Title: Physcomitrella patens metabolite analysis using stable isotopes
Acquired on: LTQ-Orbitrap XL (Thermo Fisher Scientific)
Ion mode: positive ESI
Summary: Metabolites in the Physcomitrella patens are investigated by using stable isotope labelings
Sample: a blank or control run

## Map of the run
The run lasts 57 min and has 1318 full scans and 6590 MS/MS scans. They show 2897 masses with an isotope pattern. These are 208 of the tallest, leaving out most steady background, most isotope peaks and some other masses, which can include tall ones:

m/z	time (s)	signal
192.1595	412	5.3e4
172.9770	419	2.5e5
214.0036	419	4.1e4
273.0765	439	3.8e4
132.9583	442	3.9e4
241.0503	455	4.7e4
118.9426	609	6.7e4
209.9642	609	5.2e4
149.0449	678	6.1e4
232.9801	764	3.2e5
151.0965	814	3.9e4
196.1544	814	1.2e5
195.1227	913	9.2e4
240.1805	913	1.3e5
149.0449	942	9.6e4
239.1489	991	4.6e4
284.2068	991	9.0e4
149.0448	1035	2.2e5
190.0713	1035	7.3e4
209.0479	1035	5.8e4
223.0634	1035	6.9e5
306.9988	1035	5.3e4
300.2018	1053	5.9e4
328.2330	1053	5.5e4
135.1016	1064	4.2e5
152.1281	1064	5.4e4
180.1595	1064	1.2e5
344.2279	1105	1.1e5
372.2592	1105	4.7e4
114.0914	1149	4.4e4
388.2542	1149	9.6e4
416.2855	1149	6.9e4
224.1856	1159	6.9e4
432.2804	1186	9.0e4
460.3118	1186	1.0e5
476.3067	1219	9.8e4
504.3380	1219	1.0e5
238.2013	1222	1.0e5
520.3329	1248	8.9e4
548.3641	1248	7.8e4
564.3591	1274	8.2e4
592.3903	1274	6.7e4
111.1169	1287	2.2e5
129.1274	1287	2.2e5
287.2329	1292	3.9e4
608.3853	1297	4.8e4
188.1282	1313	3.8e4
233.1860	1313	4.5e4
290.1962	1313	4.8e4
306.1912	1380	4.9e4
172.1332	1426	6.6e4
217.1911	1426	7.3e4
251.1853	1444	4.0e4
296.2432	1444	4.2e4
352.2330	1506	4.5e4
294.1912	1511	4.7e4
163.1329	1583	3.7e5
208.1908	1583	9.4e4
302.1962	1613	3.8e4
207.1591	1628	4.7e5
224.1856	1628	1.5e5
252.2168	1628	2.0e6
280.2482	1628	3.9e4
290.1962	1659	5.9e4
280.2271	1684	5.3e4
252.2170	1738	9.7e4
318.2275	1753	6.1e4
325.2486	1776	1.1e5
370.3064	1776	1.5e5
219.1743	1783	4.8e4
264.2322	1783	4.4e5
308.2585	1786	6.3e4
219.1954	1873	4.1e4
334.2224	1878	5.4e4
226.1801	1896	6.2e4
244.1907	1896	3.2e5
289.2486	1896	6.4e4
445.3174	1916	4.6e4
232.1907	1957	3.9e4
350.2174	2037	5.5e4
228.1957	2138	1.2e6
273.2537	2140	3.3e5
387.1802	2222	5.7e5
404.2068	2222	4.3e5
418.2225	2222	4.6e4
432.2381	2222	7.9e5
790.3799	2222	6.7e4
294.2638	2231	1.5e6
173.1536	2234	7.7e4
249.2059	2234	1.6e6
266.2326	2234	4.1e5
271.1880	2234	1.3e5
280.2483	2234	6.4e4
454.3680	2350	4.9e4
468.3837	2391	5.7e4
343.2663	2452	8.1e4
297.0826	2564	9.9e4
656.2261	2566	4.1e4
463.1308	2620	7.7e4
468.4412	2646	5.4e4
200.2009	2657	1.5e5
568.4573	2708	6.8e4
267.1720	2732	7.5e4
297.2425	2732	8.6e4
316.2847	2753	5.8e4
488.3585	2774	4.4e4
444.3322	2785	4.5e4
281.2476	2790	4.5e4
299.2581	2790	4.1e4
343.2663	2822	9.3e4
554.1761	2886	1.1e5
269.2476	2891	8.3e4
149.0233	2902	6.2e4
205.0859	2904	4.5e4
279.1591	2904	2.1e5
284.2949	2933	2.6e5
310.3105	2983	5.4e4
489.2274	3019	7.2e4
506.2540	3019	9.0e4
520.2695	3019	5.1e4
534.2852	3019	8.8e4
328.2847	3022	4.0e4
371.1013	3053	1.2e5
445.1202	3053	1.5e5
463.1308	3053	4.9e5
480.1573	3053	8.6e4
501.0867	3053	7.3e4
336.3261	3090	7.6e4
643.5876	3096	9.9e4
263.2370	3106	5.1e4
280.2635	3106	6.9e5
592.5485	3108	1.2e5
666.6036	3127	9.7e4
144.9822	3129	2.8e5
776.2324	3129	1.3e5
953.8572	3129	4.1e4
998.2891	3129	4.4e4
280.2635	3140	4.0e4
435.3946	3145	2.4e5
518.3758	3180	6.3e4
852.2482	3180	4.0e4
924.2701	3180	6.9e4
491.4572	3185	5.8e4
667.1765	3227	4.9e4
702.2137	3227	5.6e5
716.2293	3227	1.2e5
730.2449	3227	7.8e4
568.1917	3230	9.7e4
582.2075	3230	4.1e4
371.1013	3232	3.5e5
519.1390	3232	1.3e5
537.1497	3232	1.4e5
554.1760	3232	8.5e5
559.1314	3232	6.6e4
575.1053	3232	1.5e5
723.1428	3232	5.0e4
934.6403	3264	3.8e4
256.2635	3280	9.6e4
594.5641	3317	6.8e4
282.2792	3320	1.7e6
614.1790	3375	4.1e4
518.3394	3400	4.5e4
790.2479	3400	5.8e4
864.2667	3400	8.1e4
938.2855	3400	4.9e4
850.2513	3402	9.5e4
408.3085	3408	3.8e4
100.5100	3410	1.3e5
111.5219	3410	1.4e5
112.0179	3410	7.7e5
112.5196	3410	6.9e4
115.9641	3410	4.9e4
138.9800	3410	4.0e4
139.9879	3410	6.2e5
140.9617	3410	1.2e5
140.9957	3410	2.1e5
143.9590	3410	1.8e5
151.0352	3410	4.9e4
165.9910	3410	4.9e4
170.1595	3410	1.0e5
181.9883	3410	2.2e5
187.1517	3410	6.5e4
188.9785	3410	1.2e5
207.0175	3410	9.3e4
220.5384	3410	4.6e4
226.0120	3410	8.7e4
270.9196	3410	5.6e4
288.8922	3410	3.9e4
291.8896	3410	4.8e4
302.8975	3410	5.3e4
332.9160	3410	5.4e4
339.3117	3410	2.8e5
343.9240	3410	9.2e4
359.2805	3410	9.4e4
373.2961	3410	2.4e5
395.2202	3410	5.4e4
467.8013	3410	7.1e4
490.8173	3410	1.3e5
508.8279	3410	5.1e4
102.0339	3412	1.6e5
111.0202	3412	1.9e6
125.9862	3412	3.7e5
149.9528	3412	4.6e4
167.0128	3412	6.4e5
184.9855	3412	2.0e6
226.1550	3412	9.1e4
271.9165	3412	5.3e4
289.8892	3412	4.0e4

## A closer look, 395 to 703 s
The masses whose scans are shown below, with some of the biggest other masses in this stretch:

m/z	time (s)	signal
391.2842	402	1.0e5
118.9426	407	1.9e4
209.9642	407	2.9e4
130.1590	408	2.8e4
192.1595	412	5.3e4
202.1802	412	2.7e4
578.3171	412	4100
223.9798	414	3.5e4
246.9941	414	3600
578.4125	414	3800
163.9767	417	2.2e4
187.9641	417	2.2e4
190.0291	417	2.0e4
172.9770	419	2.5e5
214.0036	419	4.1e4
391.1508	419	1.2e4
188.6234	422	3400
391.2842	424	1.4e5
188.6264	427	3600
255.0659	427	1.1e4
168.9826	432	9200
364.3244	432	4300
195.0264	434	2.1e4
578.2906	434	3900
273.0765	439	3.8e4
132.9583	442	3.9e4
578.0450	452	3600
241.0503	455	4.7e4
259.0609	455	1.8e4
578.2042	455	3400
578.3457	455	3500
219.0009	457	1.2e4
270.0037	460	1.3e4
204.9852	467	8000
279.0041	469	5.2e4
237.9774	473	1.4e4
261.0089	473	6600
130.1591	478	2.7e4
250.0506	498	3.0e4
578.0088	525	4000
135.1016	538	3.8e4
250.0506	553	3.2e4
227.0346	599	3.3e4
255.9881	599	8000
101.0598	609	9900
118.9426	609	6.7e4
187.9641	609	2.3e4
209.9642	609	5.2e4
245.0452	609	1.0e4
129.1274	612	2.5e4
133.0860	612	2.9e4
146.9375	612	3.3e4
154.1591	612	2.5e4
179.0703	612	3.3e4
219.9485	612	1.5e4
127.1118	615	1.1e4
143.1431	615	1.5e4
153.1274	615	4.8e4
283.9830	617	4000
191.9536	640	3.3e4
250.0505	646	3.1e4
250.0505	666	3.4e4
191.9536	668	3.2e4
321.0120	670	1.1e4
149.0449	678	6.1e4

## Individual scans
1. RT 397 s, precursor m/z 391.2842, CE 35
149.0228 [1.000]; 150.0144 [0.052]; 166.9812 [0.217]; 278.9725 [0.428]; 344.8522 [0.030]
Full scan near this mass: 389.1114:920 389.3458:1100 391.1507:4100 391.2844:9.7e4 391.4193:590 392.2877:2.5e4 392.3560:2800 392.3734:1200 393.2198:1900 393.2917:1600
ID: Tentative composition C24H39O4+. Estimated probability 0.53.
Annotated peaks:
149.0228 C8H5O3+

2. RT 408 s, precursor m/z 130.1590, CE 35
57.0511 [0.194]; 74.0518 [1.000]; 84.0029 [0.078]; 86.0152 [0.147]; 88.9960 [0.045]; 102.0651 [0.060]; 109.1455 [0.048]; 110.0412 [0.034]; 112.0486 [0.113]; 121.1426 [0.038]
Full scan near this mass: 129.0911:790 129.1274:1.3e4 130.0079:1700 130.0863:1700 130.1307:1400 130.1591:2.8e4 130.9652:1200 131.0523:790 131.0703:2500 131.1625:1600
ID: Tentative composition C8H20N+. Some main peaks are unassigned, so the spectrum may be mixed.

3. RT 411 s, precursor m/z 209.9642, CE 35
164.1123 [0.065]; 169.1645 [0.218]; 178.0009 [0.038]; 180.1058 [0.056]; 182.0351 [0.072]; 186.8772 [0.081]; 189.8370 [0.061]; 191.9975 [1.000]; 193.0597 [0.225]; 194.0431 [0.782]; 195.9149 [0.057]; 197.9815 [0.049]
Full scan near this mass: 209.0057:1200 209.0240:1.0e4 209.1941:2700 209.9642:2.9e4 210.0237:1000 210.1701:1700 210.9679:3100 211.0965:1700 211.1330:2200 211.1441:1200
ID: Likely inorganic or metal-containing ion. This scan alone may not settle the call. Estimated probability 0.78.

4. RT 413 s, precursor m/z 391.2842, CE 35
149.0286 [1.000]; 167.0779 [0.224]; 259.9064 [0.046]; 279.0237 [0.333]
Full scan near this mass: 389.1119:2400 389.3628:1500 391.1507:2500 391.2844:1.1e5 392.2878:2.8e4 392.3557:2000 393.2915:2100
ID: Tentative composition C24H39O4+. Some main peaks are unassigned, so the spectrum may be mixed.

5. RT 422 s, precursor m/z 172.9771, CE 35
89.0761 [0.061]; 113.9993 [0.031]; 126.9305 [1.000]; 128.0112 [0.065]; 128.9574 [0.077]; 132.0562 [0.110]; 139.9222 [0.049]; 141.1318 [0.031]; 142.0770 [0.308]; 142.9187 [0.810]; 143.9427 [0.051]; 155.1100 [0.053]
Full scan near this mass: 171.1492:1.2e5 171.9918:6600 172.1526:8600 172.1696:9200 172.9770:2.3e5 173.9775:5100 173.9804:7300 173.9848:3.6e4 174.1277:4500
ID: Likely inorganic or metal-containing ion. This scan alone may not settle the call. Estimated probability 0.78.

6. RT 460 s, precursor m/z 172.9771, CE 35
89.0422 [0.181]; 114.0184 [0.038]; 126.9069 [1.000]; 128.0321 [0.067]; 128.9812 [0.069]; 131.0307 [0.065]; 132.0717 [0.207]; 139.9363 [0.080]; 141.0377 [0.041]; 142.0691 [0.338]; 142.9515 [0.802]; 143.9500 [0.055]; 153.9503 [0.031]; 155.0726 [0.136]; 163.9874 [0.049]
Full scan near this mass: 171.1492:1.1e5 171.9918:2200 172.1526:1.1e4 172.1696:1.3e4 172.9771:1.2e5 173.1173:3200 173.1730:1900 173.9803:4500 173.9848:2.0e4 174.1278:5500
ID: Likely inorganic or metal-containing ion. This scan alone may not settle the call. Estimated probability 0.78.

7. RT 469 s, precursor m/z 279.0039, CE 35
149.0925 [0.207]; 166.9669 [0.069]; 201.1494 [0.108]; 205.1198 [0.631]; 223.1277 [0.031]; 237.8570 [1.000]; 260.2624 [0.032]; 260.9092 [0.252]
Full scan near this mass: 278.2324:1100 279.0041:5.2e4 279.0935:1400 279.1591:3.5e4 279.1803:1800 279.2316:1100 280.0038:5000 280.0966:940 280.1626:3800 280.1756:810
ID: Likely inorganic or metal-containing ion. This scan alone may not settle the call. Estimated probability 0.78.

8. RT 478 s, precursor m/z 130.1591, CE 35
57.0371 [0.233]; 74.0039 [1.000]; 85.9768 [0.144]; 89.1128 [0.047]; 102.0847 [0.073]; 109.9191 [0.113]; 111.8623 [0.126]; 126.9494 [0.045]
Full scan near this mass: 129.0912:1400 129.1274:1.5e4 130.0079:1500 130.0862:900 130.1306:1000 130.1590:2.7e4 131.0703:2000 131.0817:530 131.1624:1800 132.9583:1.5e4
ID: Tentative composition C8H20N+. Some main peaks are unassigned, so the spectrum may be mixed.

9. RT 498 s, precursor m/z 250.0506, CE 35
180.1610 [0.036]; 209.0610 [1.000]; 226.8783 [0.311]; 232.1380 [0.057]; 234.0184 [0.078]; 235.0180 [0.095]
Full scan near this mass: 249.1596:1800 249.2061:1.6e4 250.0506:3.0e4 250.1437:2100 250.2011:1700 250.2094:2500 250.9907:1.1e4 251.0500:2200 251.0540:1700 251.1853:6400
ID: Likely inorganic or metal-containing ion. This scan alone may not settle the call. Estimated probability 0.78.

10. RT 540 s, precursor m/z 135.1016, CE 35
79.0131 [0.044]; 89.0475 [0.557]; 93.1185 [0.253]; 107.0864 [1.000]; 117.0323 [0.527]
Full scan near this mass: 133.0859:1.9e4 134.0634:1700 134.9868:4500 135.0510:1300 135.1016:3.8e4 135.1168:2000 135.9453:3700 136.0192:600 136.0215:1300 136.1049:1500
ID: Tentative composition C6H15O3+. Some main peaks are unassigned, so the spectrum may be mixed.

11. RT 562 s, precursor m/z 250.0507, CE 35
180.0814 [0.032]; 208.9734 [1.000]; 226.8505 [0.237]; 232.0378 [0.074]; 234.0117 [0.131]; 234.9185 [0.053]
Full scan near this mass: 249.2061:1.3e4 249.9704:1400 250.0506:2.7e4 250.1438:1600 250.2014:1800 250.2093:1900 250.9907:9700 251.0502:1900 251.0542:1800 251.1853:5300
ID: Likely inorganic or metal-containing ion. Estimated probability 0.80.

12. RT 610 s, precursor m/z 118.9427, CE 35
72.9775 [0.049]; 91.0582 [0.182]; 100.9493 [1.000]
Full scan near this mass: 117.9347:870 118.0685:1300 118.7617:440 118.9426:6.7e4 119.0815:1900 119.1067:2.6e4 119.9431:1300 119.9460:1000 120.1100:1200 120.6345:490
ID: Likely inorganic or metal-containing ion. Estimated probability 0.65.

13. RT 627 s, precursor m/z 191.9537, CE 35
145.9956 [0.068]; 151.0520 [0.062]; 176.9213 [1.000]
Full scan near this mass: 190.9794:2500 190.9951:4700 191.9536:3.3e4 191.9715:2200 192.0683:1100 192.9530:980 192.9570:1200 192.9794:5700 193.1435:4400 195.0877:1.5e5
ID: Likely inorganic or metal-containing ion. Estimated probability 0.65.

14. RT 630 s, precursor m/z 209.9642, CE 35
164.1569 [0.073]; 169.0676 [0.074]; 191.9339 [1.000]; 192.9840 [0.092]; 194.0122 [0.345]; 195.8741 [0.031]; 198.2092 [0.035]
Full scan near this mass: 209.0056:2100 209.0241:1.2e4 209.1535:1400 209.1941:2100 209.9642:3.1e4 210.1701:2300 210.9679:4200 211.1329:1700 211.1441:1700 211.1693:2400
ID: Likely inorganic or metal-containing ion. This scan alone may not settle the call. Estimated probability 0.78.

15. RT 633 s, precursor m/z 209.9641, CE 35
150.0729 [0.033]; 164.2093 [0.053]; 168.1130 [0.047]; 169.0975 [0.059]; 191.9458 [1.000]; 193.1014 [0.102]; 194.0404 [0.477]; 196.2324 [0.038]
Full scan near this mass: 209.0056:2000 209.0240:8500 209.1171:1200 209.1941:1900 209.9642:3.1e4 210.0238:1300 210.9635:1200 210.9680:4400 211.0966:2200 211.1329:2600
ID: Likely inorganic or metal-containing ion. This scan alone may not settle the call. Estimated probability 0.78.

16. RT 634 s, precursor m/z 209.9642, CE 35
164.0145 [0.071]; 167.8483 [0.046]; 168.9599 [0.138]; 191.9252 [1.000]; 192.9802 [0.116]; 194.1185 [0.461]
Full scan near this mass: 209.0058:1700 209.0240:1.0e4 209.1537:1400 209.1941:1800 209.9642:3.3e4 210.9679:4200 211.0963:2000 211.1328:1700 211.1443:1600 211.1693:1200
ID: Likely inorganic or metal-containing ion. This scan alone may not settle the call. Estimated probability 0.78.

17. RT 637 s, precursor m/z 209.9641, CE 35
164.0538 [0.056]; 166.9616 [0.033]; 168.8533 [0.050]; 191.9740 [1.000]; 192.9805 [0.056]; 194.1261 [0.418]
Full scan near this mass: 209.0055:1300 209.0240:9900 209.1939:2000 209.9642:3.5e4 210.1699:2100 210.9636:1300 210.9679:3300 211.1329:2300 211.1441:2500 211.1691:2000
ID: Likely inorganic or metal-containing ion. Estimated probability 0.80.

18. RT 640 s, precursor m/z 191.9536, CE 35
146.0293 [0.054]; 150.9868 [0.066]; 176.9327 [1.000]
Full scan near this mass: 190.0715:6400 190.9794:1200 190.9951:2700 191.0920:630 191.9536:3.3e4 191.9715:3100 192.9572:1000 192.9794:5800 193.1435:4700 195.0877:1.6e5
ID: Likely inorganic or metal-containing ion. Estimated probability 0.65.

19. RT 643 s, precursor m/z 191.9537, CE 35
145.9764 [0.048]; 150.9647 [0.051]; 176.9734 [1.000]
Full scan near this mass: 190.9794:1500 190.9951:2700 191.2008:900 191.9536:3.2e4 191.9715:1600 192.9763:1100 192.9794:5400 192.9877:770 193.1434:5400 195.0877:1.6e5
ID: Likely inorganic or metal-containing ion. Estimated probability 0.65.

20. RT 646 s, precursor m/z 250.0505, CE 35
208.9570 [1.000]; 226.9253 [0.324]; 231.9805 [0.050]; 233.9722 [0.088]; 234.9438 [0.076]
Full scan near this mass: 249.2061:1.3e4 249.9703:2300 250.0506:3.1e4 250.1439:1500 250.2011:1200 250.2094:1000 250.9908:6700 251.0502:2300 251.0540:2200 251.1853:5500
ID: Likely inorganic or metal-containing ion. This scan alone may not settle the call. Estimated probability 0.78.

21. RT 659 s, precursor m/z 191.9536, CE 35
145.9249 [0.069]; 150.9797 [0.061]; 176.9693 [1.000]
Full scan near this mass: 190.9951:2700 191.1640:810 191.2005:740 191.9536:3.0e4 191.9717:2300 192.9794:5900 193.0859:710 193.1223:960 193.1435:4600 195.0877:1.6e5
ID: Likely inorganic or metal-containing ion. Estimated probability 0.65.

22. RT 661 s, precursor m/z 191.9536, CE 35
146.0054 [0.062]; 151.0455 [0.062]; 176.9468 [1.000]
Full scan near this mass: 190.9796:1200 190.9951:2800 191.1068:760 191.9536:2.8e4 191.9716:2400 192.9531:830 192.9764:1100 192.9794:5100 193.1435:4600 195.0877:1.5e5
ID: Likely inorganic or metal-containing ion. Estimated probability 0.80.

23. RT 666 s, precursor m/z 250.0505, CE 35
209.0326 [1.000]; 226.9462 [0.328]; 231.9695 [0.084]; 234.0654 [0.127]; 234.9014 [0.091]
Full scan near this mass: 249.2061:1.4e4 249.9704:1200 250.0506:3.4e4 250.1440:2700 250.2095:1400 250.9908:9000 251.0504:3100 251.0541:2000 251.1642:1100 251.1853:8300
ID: Likely inorganic or metal-containing ion. This scan alone may not settle the call. Estimated probability 0.78.

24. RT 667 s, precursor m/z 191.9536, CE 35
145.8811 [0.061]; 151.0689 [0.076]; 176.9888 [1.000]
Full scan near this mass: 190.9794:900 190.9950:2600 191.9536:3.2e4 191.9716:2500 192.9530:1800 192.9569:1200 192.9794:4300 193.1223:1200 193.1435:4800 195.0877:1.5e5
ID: Likely inorganic or metal-containing ion. This scan alone may not settle the call. Estimated probability 0.78.

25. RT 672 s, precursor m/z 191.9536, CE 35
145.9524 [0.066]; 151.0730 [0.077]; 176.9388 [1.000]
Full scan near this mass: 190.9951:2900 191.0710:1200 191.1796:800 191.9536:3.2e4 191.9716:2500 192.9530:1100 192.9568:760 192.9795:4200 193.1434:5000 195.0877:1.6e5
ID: Likely inorganic or metal-containing ion. Estimated probability 0.65.

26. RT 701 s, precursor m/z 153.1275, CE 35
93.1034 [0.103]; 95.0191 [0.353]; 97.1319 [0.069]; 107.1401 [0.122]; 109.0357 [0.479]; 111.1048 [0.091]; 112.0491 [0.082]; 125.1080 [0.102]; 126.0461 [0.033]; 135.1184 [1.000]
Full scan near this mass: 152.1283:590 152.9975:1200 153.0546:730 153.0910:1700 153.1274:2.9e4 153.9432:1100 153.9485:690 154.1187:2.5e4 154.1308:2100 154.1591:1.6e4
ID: Tentative composition C10H17O+. Some main peaks are unassigned, so the spectrum may be mixed.

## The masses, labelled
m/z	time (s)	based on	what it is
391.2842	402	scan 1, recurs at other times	tentatively C24H39O4+ (perhaps background, or a peak's tail)
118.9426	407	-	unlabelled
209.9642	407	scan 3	probably an inorganic or metal-containing ion
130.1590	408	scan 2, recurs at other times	tentatively C8H20N+ (the spectrum may be mixed) (perhaps background, or a peak's tail)
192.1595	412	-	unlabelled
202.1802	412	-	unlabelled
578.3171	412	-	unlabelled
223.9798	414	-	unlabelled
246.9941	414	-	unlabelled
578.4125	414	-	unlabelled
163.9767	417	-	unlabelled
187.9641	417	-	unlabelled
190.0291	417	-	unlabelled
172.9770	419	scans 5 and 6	probably an inorganic or metal-containing ion
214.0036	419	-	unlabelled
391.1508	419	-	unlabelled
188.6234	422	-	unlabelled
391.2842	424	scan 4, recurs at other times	tentatively C24H39O4+ (the spectrum may be mixed) (perhaps background, or a peak's tail)
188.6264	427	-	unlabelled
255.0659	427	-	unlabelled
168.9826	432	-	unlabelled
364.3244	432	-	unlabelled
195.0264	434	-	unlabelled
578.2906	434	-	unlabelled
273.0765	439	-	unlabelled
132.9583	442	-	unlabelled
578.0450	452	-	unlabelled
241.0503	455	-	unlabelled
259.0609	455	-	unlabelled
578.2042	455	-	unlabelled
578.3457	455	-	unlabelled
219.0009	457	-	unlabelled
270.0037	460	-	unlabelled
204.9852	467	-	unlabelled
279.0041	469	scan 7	probably an inorganic or metal-containing ion
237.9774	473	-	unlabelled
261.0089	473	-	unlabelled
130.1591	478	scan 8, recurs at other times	tentatively C8H20N+ (the spectrum may be mixed) (perhaps background, or a peak's tail)
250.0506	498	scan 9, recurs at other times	probably an inorganic or metal-containing ion (perhaps background, or a peak's tail)
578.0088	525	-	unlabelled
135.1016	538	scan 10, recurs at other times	tentatively C6H15O3+ (the spectrum may be mixed) (perhaps background, or a peak's tail)
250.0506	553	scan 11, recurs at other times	probably an inorganic or metal-containing ion (perhaps background, or a peak's tail)
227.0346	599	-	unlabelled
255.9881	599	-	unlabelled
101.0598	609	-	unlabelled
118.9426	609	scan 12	probably an inorganic or metal-containing ion
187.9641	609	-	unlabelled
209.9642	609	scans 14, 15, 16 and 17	probably an inorganic or metal-containing ion
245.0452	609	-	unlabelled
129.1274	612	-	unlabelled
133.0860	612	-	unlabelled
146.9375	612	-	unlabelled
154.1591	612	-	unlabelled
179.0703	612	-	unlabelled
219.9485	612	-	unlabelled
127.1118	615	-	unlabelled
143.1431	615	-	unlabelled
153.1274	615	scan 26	tentatively C10H17O+ (the spectrum may be mixed)
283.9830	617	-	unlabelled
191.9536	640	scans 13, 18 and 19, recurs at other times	probably an inorganic or metal-containing ion (perhaps background, or a peak's tail)
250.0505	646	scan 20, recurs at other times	probably an inorganic or metal-containing ion (perhaps background, or a peak's tail)
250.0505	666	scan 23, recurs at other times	probably an inorganic or metal-containing ion (perhaps background, or a peak's tail)
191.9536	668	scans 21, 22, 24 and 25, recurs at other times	probably an inorganic or metal-containing ion (perhaps background, or a peak's tail)
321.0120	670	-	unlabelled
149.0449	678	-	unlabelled